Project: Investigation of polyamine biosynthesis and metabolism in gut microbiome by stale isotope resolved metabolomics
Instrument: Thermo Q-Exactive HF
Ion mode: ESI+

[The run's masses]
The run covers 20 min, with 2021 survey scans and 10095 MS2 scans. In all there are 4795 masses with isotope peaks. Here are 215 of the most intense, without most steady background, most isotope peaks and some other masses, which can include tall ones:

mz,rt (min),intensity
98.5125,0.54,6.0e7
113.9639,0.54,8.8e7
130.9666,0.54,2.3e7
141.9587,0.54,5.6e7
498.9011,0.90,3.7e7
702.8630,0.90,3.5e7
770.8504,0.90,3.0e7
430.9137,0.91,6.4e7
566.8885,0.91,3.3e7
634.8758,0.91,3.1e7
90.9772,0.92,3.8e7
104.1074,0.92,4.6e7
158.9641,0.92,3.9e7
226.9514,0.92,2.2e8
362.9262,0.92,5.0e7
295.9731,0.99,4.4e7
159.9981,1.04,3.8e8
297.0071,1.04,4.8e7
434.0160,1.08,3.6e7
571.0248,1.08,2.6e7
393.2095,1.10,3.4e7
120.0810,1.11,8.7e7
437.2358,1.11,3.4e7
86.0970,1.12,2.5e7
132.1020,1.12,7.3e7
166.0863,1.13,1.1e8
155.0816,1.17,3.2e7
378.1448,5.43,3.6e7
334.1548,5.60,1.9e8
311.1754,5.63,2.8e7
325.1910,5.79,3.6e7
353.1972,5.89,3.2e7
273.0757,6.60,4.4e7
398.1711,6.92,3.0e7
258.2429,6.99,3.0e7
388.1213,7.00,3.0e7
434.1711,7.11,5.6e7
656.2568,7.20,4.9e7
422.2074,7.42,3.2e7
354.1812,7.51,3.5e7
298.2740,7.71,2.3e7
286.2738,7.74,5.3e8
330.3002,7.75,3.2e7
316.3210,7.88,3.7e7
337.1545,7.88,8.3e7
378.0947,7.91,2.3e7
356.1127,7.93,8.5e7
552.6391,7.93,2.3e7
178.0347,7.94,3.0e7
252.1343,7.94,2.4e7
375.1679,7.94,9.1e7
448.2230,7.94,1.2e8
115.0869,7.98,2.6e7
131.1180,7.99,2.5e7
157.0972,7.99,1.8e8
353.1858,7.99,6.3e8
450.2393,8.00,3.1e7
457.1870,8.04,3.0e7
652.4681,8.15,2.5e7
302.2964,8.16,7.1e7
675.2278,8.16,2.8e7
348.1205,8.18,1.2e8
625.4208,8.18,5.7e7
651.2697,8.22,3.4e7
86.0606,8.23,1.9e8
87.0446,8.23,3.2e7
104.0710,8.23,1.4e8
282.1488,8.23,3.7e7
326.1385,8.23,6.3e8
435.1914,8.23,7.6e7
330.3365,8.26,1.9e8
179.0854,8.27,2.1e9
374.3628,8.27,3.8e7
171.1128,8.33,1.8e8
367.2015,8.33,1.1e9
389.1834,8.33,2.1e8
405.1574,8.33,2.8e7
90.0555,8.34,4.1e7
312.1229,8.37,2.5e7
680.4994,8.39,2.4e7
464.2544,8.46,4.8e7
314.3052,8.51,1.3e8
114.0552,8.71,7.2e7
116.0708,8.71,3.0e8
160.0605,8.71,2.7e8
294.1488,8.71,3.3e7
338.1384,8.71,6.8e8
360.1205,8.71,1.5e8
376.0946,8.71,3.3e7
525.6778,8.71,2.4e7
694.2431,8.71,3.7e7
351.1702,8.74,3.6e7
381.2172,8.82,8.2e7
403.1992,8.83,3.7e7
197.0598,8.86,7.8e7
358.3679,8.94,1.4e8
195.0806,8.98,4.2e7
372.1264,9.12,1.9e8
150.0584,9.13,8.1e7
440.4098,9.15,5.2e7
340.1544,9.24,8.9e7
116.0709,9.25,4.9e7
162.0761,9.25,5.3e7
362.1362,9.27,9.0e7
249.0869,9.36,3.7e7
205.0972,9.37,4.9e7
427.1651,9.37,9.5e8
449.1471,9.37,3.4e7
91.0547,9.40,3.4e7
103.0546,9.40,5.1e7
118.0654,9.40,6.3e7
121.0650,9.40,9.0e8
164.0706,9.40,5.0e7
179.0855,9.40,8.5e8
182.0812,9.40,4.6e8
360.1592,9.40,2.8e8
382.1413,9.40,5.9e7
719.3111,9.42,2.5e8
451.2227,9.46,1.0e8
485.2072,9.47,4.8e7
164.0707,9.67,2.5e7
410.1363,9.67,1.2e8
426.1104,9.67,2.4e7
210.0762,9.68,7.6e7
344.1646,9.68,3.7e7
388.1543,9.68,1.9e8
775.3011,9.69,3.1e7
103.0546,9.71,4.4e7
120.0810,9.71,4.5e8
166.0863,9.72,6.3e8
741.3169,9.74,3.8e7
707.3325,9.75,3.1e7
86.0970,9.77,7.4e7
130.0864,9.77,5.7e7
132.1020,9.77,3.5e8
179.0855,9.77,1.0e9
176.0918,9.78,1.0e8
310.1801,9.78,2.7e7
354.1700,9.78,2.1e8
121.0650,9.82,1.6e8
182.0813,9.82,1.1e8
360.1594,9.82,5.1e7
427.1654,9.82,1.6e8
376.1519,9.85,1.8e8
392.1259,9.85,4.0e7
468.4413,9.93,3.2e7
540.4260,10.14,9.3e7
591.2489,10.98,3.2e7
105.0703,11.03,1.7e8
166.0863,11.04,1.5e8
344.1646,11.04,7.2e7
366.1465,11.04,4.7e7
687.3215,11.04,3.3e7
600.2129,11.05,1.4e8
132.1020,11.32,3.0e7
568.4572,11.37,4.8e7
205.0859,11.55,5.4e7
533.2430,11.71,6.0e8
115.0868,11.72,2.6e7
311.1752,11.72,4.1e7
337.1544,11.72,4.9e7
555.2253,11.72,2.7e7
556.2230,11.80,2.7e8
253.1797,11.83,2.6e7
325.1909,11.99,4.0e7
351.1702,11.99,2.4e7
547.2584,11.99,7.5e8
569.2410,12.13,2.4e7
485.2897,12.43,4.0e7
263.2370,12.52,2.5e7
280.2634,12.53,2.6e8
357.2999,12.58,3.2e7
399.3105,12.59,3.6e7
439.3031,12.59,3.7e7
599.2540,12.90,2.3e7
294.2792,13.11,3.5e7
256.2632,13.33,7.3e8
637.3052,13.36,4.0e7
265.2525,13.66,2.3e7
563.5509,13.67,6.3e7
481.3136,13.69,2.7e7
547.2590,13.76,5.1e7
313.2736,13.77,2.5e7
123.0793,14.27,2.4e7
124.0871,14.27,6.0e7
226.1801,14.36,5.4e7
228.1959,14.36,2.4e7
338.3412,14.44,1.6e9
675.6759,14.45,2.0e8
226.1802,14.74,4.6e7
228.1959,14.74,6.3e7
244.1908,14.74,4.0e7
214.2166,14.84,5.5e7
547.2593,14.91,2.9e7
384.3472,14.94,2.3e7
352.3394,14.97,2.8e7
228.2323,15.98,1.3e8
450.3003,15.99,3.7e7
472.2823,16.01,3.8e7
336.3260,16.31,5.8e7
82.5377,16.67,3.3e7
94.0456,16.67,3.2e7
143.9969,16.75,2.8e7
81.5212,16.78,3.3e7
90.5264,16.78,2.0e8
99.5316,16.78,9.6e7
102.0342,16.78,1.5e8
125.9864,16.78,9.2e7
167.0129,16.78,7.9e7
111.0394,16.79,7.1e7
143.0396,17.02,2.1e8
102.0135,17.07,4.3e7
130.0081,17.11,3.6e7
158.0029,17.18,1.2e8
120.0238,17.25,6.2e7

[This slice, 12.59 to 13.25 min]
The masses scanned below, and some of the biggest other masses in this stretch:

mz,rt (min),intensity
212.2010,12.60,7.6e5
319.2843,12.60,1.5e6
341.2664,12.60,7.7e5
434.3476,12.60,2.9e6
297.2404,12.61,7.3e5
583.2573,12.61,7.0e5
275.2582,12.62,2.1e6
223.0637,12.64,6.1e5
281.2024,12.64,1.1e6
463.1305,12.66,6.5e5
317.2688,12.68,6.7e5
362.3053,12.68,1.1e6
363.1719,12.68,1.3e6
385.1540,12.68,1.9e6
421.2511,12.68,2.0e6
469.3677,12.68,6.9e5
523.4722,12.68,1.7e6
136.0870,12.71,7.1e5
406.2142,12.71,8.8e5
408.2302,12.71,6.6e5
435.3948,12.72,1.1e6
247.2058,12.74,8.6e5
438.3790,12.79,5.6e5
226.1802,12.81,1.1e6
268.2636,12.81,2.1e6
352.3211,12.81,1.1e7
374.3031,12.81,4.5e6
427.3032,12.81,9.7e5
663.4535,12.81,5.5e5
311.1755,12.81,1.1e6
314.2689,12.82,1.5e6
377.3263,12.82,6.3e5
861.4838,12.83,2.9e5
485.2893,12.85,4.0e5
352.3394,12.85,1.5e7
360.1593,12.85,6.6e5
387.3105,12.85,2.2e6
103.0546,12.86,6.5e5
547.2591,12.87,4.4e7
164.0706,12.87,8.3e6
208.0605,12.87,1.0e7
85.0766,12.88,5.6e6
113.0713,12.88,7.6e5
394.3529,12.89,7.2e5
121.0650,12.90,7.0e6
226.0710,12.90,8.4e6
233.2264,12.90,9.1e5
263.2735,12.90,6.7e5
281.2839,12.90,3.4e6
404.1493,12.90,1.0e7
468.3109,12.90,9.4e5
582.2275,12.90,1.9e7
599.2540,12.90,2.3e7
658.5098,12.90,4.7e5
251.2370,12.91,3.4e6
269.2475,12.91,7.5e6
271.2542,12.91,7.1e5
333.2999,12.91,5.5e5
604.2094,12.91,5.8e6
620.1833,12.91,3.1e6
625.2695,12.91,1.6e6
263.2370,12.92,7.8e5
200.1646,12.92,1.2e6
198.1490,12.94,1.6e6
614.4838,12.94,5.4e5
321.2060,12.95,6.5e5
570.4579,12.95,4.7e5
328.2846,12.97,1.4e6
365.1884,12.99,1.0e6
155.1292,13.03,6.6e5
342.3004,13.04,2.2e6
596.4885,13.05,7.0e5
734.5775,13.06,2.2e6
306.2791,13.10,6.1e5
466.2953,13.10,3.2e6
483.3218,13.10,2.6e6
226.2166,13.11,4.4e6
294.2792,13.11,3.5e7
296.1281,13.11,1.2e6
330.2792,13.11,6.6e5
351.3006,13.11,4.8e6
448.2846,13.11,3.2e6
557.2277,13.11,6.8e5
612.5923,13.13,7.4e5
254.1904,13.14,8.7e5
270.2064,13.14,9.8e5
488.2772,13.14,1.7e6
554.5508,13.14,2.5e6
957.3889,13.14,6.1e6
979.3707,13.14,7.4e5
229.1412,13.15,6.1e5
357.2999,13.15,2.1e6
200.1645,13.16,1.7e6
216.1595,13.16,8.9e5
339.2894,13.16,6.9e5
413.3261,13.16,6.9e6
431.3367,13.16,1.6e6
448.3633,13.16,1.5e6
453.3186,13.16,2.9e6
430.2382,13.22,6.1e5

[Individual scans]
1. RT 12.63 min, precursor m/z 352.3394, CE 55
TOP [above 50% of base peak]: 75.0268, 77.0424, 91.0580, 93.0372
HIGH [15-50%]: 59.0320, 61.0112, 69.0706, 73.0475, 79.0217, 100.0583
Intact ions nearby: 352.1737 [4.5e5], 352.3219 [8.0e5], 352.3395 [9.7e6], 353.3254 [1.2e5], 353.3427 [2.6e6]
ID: Low-mass fragments fit 69.0706 C5H9+.

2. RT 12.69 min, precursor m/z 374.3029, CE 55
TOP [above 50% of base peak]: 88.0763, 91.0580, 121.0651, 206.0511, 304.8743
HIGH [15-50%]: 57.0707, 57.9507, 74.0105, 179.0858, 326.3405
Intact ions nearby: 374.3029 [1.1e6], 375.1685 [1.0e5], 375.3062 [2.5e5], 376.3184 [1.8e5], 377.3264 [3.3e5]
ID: Best ion formula, uncertain: C22H41NNaO2+. This ion alone may not settle the call. Much of the strong signal is not assigned to this ion.

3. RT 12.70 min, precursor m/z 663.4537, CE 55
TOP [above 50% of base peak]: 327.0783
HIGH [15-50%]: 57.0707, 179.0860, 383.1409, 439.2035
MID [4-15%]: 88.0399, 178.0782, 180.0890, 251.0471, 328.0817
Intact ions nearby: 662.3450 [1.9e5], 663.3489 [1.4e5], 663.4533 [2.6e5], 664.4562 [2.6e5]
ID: Low-mass fragments fit 88.0399 C3H6NO2+.

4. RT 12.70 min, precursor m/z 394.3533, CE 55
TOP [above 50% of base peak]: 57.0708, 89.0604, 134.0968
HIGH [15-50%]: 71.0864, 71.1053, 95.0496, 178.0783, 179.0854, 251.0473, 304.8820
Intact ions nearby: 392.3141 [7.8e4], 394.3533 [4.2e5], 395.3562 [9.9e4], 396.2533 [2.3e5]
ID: Best ion formula, uncertain: C21H48NO5+. This ion alone may not settle the call.

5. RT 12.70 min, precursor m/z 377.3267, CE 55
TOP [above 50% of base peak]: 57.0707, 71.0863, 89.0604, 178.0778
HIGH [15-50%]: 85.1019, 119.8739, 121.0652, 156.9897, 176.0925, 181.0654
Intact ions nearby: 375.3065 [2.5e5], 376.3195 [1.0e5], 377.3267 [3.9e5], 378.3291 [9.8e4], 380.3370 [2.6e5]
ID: Likely formula C21H44O5 ([M+H]+, ion C21H45O5+).
Peaks:
- 57.0707 = C4H9+
- 71.0863 = C5H11+
- 85.1019 = C6H13+
- 121.0652 = C8H9O+
Chance of each structure for C21H44O5 [M+H]+:
- 2-[2-[2-(2-tridecoxyethoxy)ethoxy]ethoxy]ethanol, CCCCCCCCCCCCCOCCOCCOCCOCCO: 0.44
- 2-[2-(2-hydroxyethoxy)ethoxy]-1-pentadecoxyethanol, CCCCCCCCCCCCCCCOC(O)COCCOCCO: 0.07
- not listed: 0.49

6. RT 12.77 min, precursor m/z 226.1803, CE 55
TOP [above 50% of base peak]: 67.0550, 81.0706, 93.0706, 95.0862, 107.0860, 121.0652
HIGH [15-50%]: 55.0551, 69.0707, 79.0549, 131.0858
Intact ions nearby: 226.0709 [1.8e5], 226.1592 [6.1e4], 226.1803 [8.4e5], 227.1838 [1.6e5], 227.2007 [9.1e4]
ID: The ion is C13H24NO2+.
Peaks:
- 55.0551 = C4H7+
- 67.0550 = C5H7+
- 69.0707 = C5H9+
- 79.0549 = C6H7+
- 81.0706 = C6H9+
- 93.0706 = C7H9+
- 95.0862 = C7H11+
- 107.0860 = C8H11+
- 121.0652 = C8H9O+
- 131.0858 = C10H11+

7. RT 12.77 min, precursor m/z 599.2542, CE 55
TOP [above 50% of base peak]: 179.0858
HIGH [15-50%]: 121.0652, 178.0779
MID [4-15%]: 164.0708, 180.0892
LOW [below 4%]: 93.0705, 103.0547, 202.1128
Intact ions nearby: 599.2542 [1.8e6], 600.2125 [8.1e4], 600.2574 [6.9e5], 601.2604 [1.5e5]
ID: Best ion formula, uncertain: C38H35N2O5+.
Peaks:
- 121.0652 = C8H9O+
- 164.0708 = C9H10NO2+
- 178.0779 = C14H10+•
- 179.0858 = C14H11+
Chance of each structure for C38H31NO5 [M+NH4]+:
- O=C(NCCc1ccc(OC(=O)OCC2c3ccccc3-c3ccccc32)cc1)OCC1c2ccccc2-c2ccccc21 (in silico): 0.13
- not listed: 0.87

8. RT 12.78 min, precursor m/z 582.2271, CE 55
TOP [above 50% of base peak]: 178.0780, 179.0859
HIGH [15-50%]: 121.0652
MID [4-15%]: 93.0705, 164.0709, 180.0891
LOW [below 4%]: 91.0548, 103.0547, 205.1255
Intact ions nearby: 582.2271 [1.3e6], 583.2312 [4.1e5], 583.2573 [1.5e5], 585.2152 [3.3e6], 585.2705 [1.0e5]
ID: Elutes with scan 7, and the two masses fit one molecule, C38H31NO5, as [M+NH4]+ there and [M+H]+ here. So this ion is probably C38H32NO5+.
Peaks:
- 93.0705 = C7H9+
- 121.0652 = C8H9O+
- 164.0709 = C9H10NO2+
- 178.0780 = C14H10+•
- 179.0859 = C14H11+

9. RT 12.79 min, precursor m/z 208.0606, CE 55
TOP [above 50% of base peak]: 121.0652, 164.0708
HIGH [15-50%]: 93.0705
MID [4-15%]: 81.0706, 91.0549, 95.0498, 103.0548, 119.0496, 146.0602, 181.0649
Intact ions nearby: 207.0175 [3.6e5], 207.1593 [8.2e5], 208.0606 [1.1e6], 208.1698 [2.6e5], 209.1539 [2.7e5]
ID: Likely formula C10H9NO4 ([M+H]+, ion C10H10NO4+).
Peaks:
- 91.0549 = C7H7+
- 93.0705 = C7H9+
- 95.0498 = C6H7O+
- 103.0548 = C8H7+
- 119.0496 = C8H7O+
- 121.0652 = C8H9O+
- 146.0602 = C9H8NO+
- 164.0708 = C9H10NO2+

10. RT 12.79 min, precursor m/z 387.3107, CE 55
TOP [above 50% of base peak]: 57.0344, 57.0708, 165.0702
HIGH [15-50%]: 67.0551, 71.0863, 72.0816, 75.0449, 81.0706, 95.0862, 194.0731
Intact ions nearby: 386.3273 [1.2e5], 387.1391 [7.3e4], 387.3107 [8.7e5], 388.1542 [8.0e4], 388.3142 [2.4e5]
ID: Likely formula C22H42O5 ([M+H]+, ion C22H43O5+). Class: Glycerolipids.
Peaks:
- 57.0344 = C3H5O+
- 57.0708 = C4H9+
- 67.0551 = C5H7+
- 71.0863 = C5H11+
- 75.0449 = C3H7O2+
- 81.0706 = C6H9+
- 95.0862 = C7H11+

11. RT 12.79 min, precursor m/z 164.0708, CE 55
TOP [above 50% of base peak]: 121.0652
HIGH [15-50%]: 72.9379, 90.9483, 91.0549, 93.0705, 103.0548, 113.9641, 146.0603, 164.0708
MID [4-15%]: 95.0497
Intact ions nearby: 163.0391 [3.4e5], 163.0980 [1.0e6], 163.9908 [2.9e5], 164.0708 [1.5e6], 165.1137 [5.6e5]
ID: Appears at about the same time as scan 9, which has this ion among its fragments, so it may be a piece formed before the scan. From this scan alone: Likely formula C9H9NO2 ([M+H]+, ion C9H10NO2+).
Peaks:
- 91.0549 = C7H7+
- 93.0705 = C7H9+
- 95.0497 = C6H7O+
- 103.0548 = C8H7+
- 121.0652 = C8H9O+
- 146.0603 = C9H8NO+
- 164.0708 = C9H10NO2+ (precursor)

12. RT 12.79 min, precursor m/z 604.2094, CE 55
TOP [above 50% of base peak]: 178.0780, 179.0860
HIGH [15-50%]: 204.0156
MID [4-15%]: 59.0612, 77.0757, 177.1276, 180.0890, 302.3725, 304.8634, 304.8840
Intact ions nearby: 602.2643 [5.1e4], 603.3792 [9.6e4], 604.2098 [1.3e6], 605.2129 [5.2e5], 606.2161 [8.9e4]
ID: Elutes with scan 7, and together they fit one molecule, C38H31NO5, as [M+NH4]+ there and [M+Na]+ here. That would make the ion C38H31NNaO5+.
Peaks:
- 177.1276 = C12H17O+
- 178.0780 = C14H10+•
- 179.0860 = C14H11+

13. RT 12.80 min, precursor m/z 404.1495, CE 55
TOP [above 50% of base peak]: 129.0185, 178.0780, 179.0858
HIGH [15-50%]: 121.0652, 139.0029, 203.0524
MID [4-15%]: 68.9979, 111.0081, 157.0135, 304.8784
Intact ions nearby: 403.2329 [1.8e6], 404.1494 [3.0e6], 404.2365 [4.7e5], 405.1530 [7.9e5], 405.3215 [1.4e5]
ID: Best ion formula, uncertain: C24H22NO5+.
Peaks:
- 68.9979 = C3HO2+
- 111.0081 = C5H3O3+
- 121.0652 = C8H9O+
- 129.0185 = C5H5O4+
- 157.0135 = C6H5O5+
- 178.0780 = C14H10+•
- 179.0858 = C14H11+

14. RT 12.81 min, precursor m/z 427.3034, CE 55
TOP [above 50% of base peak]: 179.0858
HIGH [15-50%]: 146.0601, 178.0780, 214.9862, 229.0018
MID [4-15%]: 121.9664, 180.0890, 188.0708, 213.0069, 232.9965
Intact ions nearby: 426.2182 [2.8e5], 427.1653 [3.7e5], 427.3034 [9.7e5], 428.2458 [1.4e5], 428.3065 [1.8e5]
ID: No annotation.

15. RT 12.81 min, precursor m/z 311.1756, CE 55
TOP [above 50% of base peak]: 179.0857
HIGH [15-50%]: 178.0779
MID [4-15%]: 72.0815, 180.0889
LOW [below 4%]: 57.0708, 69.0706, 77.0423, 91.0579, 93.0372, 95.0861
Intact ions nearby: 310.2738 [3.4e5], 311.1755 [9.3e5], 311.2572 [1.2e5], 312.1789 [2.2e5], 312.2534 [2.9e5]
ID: Tentatively NCCCCNC(=O)OCC1c2ccccc2-c2ccccc21 or a related isomer (C19H22N2O2, [M+H]+). Class: Fluorenes.
Peaks:
- 72.0815 = C4H10N+
- 178.0779 = C14H10+•
- 179.0857 = C14H11+
Chance of each structure for C19H22N2O2 [M+H]+:
- NCCCCNC(=O)OCC1c2ccccc2-c2ccccc21: 0.45
- not listed: 0.55

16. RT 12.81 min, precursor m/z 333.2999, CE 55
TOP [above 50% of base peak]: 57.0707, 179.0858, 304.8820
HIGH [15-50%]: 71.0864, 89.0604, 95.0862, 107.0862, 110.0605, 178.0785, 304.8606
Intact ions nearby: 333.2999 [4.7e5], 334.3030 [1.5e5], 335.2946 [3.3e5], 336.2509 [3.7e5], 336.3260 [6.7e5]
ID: Tentatively 2-[2-(2-tridecoxyethoxy)ethoxy]ethanol, CCCCCCCCCCCCCOCCOCCOCCO or a related isomer (C19H40O4, [M+H]+).

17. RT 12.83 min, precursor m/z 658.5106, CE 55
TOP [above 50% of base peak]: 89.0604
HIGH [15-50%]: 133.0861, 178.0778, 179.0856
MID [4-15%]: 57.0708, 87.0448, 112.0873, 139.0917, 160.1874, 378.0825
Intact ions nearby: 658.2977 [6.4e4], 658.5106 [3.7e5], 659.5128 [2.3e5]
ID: Best ion formula, uncertain: C33H72NO11+.
Peaks:
- 57.0708 = C4H9+
- 87.0448 = C4H7O2+
- 89.0604 = C4H9O2+
- 133.0861 = C6H13O3+
- 178.0778 = C14H10+•
- 179.0856 = C14H11+
Chance of each structure for C33H68O11 [M+NH4]+:
- C13-Alcohol-10-ethoxylate, CCCCCCCCCCCCCOCCOCCOCCOCCOCCOCCOCCOCCOCCOCCO: 0.11
- not listed: 0.89

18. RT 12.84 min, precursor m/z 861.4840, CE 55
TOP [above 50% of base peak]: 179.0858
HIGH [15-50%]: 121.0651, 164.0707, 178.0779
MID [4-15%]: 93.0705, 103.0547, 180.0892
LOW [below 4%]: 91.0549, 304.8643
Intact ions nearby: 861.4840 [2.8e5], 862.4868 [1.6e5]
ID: Low-mass fragments fit 121.0651 C8H9O+, 93.0705 C7H9+.

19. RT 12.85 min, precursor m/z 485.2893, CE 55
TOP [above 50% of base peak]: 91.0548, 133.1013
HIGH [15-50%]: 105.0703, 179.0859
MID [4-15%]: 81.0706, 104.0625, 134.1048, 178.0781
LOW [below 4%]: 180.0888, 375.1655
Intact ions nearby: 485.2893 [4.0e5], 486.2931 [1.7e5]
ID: [M+H]+ of C29H40O6, probably CCCc1ccc(C2OC(C(O)CO)C3OC(c4ccc(CCC)cc4)OC(CCC)C3O2)cc1. Class: Benzene and substituted derivatives.
Peaks:
- 81.0706 = C6H9+
- 91.0548 = C7H7+ benzyl/tropylium
- 105.0703 = C8H9+
- 133.1013 = C10H13+
- 179.0859 = C14H11+
Chance of each structure for C29H40O6 [M+H]+:
- CCCc1ccc(C2OC(C(O)CO)C3OC(c4ccc(CCC)cc4)OC(CCC)C3O2)cc1: 0.85
- not listed: 0.15

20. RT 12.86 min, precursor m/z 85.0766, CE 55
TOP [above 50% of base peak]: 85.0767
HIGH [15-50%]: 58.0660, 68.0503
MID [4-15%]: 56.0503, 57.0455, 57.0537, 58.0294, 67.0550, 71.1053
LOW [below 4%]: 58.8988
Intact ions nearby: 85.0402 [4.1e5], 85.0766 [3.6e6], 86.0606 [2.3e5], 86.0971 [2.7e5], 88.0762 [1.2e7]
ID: Likely formula C4H8N2 ([M+H]+, ion C4H9N2+).
Peaks:
- 56.0503 = C3H6N+
- 57.0455 = C2H5N2+
- 58.0660 = C3H8N+
- 68.0503 = C4H6N+
- 85.0767 = C4H9N2+ (precursor)

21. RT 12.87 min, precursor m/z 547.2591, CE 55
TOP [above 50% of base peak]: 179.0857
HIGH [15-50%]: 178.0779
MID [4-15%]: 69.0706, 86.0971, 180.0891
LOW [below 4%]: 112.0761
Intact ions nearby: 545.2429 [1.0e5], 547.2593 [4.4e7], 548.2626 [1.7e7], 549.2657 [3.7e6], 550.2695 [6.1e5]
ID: Best ion formula, uncertain: C35H35N2O4+.
Peaks:
- 69.0706 = C5H9+
- 86.0971 = C5H12N+
- 178.0779 = C14H10+•
- 179.0857 = C14H11+

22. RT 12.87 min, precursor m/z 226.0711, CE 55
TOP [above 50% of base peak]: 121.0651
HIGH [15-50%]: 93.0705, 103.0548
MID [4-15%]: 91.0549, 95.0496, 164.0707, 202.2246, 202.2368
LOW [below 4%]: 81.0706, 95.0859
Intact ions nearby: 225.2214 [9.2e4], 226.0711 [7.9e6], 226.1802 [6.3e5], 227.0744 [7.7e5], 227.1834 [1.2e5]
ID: Likely formula C10H11NO5 ([M+H]+, ion C10H12NO5+).
Peaks:
- 91.0549 = C7H7+
- 93.0705 = C7H9+
- 95.0496 = C6H7O+
- 103.0548 = C8H7+
- 121.0651 = C8H9O+
- 164.0707 = C9H10NO2+
Chance of each structure for C10H11NO5 [M+H]+:
- carboxy-[2-(4-hydroxyphenyl)ethyl]carbamic acid, O=C(O)N(CCc1ccc(O)cc1)C(=O)O: 0.13
- not listed: 0.87

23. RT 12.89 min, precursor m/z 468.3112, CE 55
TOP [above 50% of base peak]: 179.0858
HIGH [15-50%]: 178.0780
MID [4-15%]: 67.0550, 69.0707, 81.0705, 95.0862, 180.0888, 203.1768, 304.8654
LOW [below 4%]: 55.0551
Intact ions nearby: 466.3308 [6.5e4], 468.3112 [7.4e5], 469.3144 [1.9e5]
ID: Best ion formula, uncertain: C29H42NO4+.
Peaks:
- 67.0550 = C5H7+
- 69.0707 = C5H9+
- 81.0705 = C6H9+
- 95.0862 = C7H11+
- 178.0780 = C14H10+•
- 179.0858 = C14H11+

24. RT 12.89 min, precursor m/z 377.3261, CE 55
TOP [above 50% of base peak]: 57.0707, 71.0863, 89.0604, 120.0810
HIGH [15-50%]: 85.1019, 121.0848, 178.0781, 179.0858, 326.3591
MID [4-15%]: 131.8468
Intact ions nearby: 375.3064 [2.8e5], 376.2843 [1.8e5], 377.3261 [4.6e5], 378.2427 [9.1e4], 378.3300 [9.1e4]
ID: Low-mass fragments fit 120.0810 C8H10N+, 89.0604 C4H9O2+, 85.1019 C6H13+, 71.0863 C5H11+.

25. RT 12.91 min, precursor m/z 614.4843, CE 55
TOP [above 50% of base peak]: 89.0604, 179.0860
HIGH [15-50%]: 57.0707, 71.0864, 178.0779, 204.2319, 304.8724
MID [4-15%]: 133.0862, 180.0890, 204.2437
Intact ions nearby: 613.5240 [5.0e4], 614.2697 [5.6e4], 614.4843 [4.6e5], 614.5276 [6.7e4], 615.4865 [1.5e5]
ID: Best ion formula, uncertain: C31H68NO10+.
Peaks:
- 57.0707 = C4H9+
- 71.0864 = C5H11+
- 89.0604 = C4H9O2+
- 133.0862 = C6H13O3+
- 178.0779 = C14H10+•
- 179.0860 = C14H11+
Chance of each structure for C31H64O10 [M+NH4]+:
- CCCCCCCCCCCCCOCCOCCOCCOCCOCCOCCOCCOCCOCCO: 0.13
- not listed: 0.87

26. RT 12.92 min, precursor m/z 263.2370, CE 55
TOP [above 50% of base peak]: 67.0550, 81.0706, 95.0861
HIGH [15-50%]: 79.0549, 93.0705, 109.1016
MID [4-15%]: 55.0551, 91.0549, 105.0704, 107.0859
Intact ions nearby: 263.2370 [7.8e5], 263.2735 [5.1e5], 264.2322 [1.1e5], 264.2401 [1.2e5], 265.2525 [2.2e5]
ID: The ion is C18H31O+. Class: Fatty Acyls.
Peaks:
- 55.0551 = C4H7+
- 67.0550 = C5H7+
- 79.0549 = C6H7+
- 81.0706 = C6H9+
- 91.0549 = C7H7+
- 93.0705 = C7H9+
- 95.0861 = C7H11+
- 105.0704 = C8H9+
- 107.0859 = C8H11+
- 109.1016 = C8H13+

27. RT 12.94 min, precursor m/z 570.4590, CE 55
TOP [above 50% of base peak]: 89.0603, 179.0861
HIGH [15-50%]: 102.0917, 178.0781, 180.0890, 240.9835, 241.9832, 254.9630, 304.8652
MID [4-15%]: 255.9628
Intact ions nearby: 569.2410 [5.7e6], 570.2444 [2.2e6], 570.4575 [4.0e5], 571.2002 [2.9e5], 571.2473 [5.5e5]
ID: Best ion formula, uncertain: C29H64NO9+. The call may need more than this one scan. The spectrum may be mixed.
Peaks:
- 89.0603 = C4H9O2+
- 179.0861 = C14H11+
Chance of each structure for C29H60O9 [M+NH4]+:
- CCCCCCCCCCCCCOCCOCCOCCOCCOCCOCCOCCOCCO: 0.14
- not listed: 0.86

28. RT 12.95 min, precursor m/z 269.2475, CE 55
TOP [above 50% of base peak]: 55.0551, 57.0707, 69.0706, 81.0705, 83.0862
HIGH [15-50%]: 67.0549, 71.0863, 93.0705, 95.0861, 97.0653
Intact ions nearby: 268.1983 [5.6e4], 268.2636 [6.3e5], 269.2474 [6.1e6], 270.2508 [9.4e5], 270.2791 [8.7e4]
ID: The ion is C17H33O2+. Class: Fatty Acyls.
Peaks:
- 55.0551 = C4H7+
- 57.0707 = C4H9+
- 67.0549 = C5H7+
- 69.0706 = C5H9+
- 71.0863 = C5H11+
- 81.0705 = C6H9+
- 83.0862 = C6H11+
- 93.0705 = C7H9+
- 95.0861 = C7H11+
- 97.0653 = C6H9O+
Chance of each structure for C17H34O3 [M+H-H2O]+:
- methyl 7-hydroxyhexadecanoate, CCCCCCCCCC(O)CCCCCC(=O)OC: 0.07
- methyl 10-hydroxyhexadecanoate, CCCCCCC(O)CCCCCCCCC(=O)OC: 0.07
- methyl 8-hydroxyhexadecanoate, CCCCCCCCC(O)CCCCCCC(=O)OC: 0.06
- methyl 6-hydroxyhexadecanoate, CCCCCCCCCCC(O)CCCCC(=O)OC: 0.05
- methyl 9-hydroxyhexadecanoate, CCCCCCCC(O)CCCCCCCC(=O)OC: 0.03
- not listed: 0.72

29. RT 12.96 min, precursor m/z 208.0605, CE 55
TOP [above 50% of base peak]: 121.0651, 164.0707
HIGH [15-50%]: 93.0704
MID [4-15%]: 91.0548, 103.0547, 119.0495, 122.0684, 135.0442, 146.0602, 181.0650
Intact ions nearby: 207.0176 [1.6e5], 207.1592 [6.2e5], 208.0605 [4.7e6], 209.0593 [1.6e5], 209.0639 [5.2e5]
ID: Comes out with scan 22, and the two masses fit one molecule, C10H11NO5, as [M+H]+ there and [M+H-H2O]+ here. So this ion is probably C10H10NO4+.
Peaks:
- 91.0548 = C7H7+
- 93.0704 = C7H9+
- 103.0547 = C8H7+
- 119.0495 = C8H7O+
- 121.0651 = C8H9O+
- 135.0442 = C8H7O2+
- 146.0602 = C9H8NO+
- 164.0707 = C9H10NO2+

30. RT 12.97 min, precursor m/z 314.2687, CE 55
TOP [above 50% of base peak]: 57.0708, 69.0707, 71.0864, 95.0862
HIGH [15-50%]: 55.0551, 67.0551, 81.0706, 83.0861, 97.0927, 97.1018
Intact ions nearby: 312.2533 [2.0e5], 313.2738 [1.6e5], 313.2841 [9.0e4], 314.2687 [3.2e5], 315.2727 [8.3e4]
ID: The ion is C18H36NO3+. A better scan would help confirm this.
Peaks:
- 55.0551 = C4H7+
- 57.0708 = C4H9+
- 67.0551 = C5H7+
- 69.0707 = C5H9+
- 71.0864 = C5H11+
- 81.0706 = C6H9+
- 83.0861 = C6H11+
- 95.0862 = C7H11+
- 97.1018 = C7H13+

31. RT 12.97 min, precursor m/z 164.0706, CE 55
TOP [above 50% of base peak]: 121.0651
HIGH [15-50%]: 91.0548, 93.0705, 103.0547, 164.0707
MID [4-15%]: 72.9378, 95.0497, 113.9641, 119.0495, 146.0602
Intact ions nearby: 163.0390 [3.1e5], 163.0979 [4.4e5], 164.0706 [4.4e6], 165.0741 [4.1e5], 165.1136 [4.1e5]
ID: Appears at about the same time as scan 9, which has this ion among its fragments, so it may be a piece formed before the scan. Going by this scan only: Likely formula C9H9NO2 ([M+H]+, ion C9H10NO2+).
Peaks:
- 91.0548 = C7H7+
- 93.0705 = C7H9+
- 95.0497 = C6H7O+
- 103.0547 = C8H7+
- 119.0495 = C8H7O+
- 121.0651 = C8H9O+
- 146.0602 = C9H8NO+
- 164.0707 = C9H10NO2+ (precursor)

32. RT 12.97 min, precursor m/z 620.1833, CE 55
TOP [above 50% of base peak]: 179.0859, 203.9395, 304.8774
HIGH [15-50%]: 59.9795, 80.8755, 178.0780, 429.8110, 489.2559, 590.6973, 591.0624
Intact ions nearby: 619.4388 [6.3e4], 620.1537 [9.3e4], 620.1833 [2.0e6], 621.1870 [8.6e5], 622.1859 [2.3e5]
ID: Elutes with scan 12, and the two masses fit one molecule, C38H31NO5, as [M+Na]+ there and [M+K]+ here. The ion is then C38H31KNO5+.

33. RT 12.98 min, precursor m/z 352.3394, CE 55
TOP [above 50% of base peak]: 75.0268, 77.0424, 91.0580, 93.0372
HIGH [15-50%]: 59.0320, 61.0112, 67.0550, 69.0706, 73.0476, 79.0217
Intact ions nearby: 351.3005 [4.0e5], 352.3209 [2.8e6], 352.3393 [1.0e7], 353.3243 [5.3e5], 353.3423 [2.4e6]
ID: Low-mass fragments fit 69.0706 C5H9+, 67.0550 C5H7+.

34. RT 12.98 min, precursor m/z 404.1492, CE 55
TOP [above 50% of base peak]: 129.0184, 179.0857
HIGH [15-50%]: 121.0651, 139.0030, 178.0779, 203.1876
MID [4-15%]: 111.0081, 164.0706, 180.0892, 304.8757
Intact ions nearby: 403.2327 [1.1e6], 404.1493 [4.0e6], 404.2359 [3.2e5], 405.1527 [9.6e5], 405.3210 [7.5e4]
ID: Best ion formula, uncertain: C24H22NO5+.
Peaks:
- 111.0081 = C5H3O3+
- 121.0651 = C8H9O+
- 129.0184 = C5H5O4+
- 164.0706 = C9H10NO2+
- 178.0779 = C14H10+•
- 179.0857 = C14H11+

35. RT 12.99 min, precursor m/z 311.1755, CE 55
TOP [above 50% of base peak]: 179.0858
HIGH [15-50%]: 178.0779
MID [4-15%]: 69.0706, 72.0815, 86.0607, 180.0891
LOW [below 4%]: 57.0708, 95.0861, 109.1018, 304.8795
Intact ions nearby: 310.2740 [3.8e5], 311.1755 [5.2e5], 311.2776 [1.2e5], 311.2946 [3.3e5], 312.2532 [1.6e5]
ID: Tentatively NCCCCNC(=O)OCC1c2ccccc2-c2ccccc21 or a related isomer (C19H22N2O2, [M+H]+). The spectrum may be mixed.
Peaks:
- 69.0706 = C5H9+
- 72.0815 = C4H10N+
- 86.0607 = C4H8NO+
- 178.0779 = C14H10+•
- 179.0858 = C14H11+
Chance of each structure for C19H22N2O2 [M+H]+:
- NCCCCNC(=O)OCC1c2ccccc2-c2ccccc21: 0.45
- not listed: 0.55

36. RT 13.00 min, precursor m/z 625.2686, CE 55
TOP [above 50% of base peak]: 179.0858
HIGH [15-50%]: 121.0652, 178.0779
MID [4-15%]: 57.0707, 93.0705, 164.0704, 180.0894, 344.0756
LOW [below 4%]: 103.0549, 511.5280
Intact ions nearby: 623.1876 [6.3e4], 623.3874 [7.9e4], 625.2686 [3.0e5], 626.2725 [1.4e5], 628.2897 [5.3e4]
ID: Formula C30H34F2N8O5 ([M+H]+), rings plus double bonds: 17. No structure assigned.
Peaks:
- 57.0707 = C4H9+
- 121.0652 = C8H9O+
- 178.0779 = C9H9FN3+

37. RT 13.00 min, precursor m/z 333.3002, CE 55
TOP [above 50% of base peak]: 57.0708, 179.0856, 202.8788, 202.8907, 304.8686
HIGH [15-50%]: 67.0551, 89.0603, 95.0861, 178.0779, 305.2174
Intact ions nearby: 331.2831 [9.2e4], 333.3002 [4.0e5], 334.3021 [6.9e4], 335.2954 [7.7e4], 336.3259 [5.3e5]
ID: Best ion formula, uncertain: C19H41O4+. A better scan would help confirm this. Much of the strong signal is not assigned to this ion.

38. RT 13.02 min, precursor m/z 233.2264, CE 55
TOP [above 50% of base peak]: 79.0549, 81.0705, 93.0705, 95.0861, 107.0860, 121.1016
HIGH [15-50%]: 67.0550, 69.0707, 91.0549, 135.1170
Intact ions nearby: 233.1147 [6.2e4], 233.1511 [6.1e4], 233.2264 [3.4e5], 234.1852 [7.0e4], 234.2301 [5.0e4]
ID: The ion is C17H29+.
Peaks:
- 67.0550 = C5H7+
- 69.0707 = C5H9+
- 79.0549 = C6H7+
- 81.0705 = C6H9+
- 91.0549 = C7H7+
- 93.0705 = C7H9+
- 95.0861 = C7H11+
- 107.0860 = C8H11+
- 121.1016 = C9H13+
- 135.1170 = C10H15+
Chance of each structure for C17H30O [M+H-H2O]+:
- heptadeca-7,9,12-trien-6-ol, CCCCC=CCC=CC=CC(O)CCCCC: 0.11
- C=CCCCCCC(O)C=CC=CCCCCC (in silico): 0.04
- not listed: 0.85

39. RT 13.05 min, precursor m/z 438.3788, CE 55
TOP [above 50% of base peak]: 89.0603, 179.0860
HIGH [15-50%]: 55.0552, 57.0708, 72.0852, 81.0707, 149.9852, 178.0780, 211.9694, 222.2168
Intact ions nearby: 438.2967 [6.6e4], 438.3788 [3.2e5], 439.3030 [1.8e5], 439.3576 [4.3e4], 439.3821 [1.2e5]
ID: Best ion formula, uncertain: C23H52NO6+. The call may need more than this one scan.

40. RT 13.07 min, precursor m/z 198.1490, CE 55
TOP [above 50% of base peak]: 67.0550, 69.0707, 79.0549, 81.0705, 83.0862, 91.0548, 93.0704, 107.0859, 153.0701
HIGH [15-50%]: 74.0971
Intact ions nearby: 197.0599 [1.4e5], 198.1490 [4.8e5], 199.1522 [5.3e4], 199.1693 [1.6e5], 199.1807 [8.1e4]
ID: The ion is C11H20NO2+.
Peaks:
- 67.0550 = C5H7+
- 69.0707 = C5H9+
- 74.0971 = C4H12N+
- 79.0549 = C6H7+
- 81.0705 = C6H9+
- 83.0862 = C6H11+
- 91.0548 = C7H7+
- 93.0704 = C7H9+
- 107.0859 = C8H11+

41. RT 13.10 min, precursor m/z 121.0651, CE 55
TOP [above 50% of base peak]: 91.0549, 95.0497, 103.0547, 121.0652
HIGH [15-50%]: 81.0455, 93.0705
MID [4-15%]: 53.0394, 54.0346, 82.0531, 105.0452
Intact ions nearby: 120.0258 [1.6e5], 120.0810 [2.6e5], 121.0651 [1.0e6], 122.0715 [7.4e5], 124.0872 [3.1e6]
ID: The ion is C8H9O+. Possibly formed in the source.
Peaks:
- 53.0394 = C4H5+
- 91.0549 = C7H7+
- 93.0705 = C7H9+
- 95.0497 = C6H7O+
- 103.0547 = C8H7+
- 121.0652 = C8H9O+ (precursor)

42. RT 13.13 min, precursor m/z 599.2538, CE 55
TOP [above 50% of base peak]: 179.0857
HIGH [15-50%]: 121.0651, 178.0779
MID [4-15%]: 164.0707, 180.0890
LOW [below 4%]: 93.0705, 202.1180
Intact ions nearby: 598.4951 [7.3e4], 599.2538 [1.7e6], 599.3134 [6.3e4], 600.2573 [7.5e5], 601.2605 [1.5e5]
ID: This mass peaks at the same time as that of scan 12, and the two masses fit one molecule, C38H31NO5, as [M+Na]+ there and [M+NH4]+ here. That would make the ion C38H35N2O5+.
Peaks:
- 121.0651 = C8H9O+
- 164.0707 = C9H10NO2+
- 178.0779 = C14H10+•
- 179.0857 = C14H11+
Chance of each structure for C38H31NO5 [M+NH4]+:
- O=C(NCCc1ccc(OC(=O)OCC2c3ccccc3-c3ccccc32)cc1)OCC1c2ccccc2-c2ccccc21 (in silico): 0.13
- not listed: 0.87

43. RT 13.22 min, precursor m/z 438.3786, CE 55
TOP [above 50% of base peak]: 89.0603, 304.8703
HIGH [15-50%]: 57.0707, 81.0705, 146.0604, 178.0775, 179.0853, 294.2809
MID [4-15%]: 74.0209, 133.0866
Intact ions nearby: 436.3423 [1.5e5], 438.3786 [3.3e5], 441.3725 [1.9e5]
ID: Low-mass fragments fit 146.0604 C9H8NO+, 133.0866 C6H13O3+, 89.0603 C4H9O2+, 81.0705 C6H9+.

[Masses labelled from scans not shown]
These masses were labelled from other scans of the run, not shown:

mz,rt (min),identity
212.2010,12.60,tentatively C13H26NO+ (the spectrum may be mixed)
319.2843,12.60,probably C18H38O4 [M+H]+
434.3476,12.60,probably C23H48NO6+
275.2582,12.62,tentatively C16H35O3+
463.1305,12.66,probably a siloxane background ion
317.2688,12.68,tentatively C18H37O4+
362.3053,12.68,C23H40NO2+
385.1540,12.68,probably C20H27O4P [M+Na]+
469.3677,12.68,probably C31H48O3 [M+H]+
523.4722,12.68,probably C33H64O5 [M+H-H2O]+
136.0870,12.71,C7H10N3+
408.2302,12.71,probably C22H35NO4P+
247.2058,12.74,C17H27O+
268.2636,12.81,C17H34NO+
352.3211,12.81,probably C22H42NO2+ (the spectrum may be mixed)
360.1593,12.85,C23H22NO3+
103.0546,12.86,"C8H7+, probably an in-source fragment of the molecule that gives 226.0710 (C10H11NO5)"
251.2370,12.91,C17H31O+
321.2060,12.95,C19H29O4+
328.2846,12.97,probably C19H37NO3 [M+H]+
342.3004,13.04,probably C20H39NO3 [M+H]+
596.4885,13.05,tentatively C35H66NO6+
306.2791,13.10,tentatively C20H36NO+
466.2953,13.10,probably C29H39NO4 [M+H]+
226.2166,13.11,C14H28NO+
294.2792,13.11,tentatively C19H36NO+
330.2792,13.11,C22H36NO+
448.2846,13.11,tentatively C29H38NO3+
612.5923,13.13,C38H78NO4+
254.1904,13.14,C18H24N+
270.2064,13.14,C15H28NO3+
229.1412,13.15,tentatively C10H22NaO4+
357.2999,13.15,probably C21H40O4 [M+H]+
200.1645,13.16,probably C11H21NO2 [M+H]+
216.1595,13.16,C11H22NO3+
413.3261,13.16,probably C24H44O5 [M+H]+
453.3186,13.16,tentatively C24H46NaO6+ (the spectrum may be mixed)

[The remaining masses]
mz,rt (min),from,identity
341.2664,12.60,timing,probably [M+Na]+ of the molecule that gives 319.2843 (C18H38O4)
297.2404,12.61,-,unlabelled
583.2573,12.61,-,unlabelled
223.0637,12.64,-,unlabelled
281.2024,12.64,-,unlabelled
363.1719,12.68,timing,probably [M+H]+ of the molecule that gives 385.1540 (C20H27O4P)
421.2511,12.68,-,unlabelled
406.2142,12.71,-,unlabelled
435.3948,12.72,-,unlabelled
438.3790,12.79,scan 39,tentatively C23H52NO6+
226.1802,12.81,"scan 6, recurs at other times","C13H24NO2+ (perhaps background, or a peak's tail)"
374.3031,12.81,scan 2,tentatively C22H41NNaO2+ (the spectrum may be mixed)
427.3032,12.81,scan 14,unlabelled
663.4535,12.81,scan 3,unlabelled
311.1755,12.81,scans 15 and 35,"tentatively NCCCCNC(=O)OCC1c2ccccc2-c2ccccc21 or an isomer, C19H22N2O2 [M+H]+"
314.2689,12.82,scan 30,probably C18H36NO3+
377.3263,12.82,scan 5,probably C21H44O5 [M+H]+
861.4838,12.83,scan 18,unlabelled
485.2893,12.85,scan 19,"likely CCCc1ccc(C2OC(C(O)CO)C3OC(c4ccc(CCC)cc4)OC(CCC)C3O2)cc1, C29H40O6 [M+H]+"
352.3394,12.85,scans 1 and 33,unlabelled
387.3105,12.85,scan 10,probably C22H42O5 [M+H]+
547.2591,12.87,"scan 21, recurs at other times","tentatively C35H35N2O4+ (perhaps background, or a peak's tail)"
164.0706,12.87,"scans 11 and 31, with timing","C9H10NO2+, probably an in-source fragment of the molecule that gives 226.0710 (C10H11NO5)"
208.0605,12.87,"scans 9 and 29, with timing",probably [M+H-H2O]+ of the molecule that gives 226.0710 (C10H11NO5)
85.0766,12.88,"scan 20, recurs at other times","probably C4H8N2 [M+H]+ (perhaps background, or a peak's tail)"
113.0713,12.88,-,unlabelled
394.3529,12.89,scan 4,tentatively C21H48NO5+
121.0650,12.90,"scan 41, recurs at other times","C8H9O+ (perhaps background, or a peak's tail)"
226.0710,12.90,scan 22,probably C10H11NO5 [M+H]+
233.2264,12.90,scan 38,C17H29+
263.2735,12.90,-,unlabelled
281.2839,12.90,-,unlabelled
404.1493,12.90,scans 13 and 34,tentatively C24H22NO5+
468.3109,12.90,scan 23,tentatively C29H42NO4+
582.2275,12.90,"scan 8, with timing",probably [M+H]+ of the molecule that gives 604.2094 (C38H31NO5)
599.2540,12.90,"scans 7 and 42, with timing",probably [M+NH4]+ of the molecule that gives 604.2094 (C38H31NO5)
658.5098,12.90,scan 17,tentatively C33H72NO11+
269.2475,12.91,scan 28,C17H33O2+
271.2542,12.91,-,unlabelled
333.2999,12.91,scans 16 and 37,"tentatively 2-[2-(2-tridecoxyethoxy)ethoxy]ethanol or an isomer, C19H40O4 [M+H]+, usually a lab contaminant"
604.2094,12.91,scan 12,probably C38H31NO5 [M+Na]+
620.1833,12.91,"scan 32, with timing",probably [M+K]+ of the molecule that gives 604.2094 (C38H31NO5)
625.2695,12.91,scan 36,probably C30H34F2N8O5 [M+H]+
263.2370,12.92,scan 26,C18H31O+
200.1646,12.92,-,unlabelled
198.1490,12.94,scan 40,C11H20NO2+
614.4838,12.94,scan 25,tentatively C31H68NO10+
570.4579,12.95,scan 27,tentatively C29H64NO9+ (the spectrum may be mixed)
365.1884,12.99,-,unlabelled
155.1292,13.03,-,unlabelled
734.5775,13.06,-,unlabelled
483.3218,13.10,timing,probably [M+NH4]+ of the molecule that gives 466.2953 (C29H39NO4)
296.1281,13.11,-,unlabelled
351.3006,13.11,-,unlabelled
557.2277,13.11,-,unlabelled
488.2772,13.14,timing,probably [M+Na]+ of the molecule that gives 466.2953 (C29H39NO4)
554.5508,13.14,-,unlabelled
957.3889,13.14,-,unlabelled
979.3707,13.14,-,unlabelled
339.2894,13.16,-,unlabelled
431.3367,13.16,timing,probably [M+H]+ of the molecule that gives 453.3186 (tentatively C24H46O6)
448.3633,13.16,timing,probably [M+NH4]+ of the molecule that gives 453.3186 (tentatively C24H46O6)
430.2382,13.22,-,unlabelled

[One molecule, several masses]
- At 12.60 min, 2 masses probably come from one molecule, C18H38O4: 319.2843 [M+H]+ and 341.2664 [M+Na]+.
- At 12.68 min, 2 masses probably come from one molecule, C20H27O4P: 385.1540 [M+Na]+ and 363.1719 [M+H]+.
- At 12.90 min, 4 masses probably come from one molecule, C10H11NO5: 226.0710 [M+H]+, 208.0605 [M+H-H2O]+, 103.0546 fragment and 164.0706 fragment.
- At 12.91 min, 4 masses probably come from one molecule, C38H31NO5: 604.2094 [M+Na]+, 582.2275 [M+H]+, 599.2540 [M+NH4]+ and 620.1833 [M+K]+.
- At 13.10 min, 3 masses probably come from one molecule, C29H39NO4: 466.2953 [M+H]+, 488.2772 [M+Na]+ and 483.3218 [M+NH4]+.
- At 13.16 min, 3 masses probably come from one molecule, C24H46O6: 453.3186 [M+Na]+, 431.3367 [M+H]+ and 448.3633 [M+NH4]+.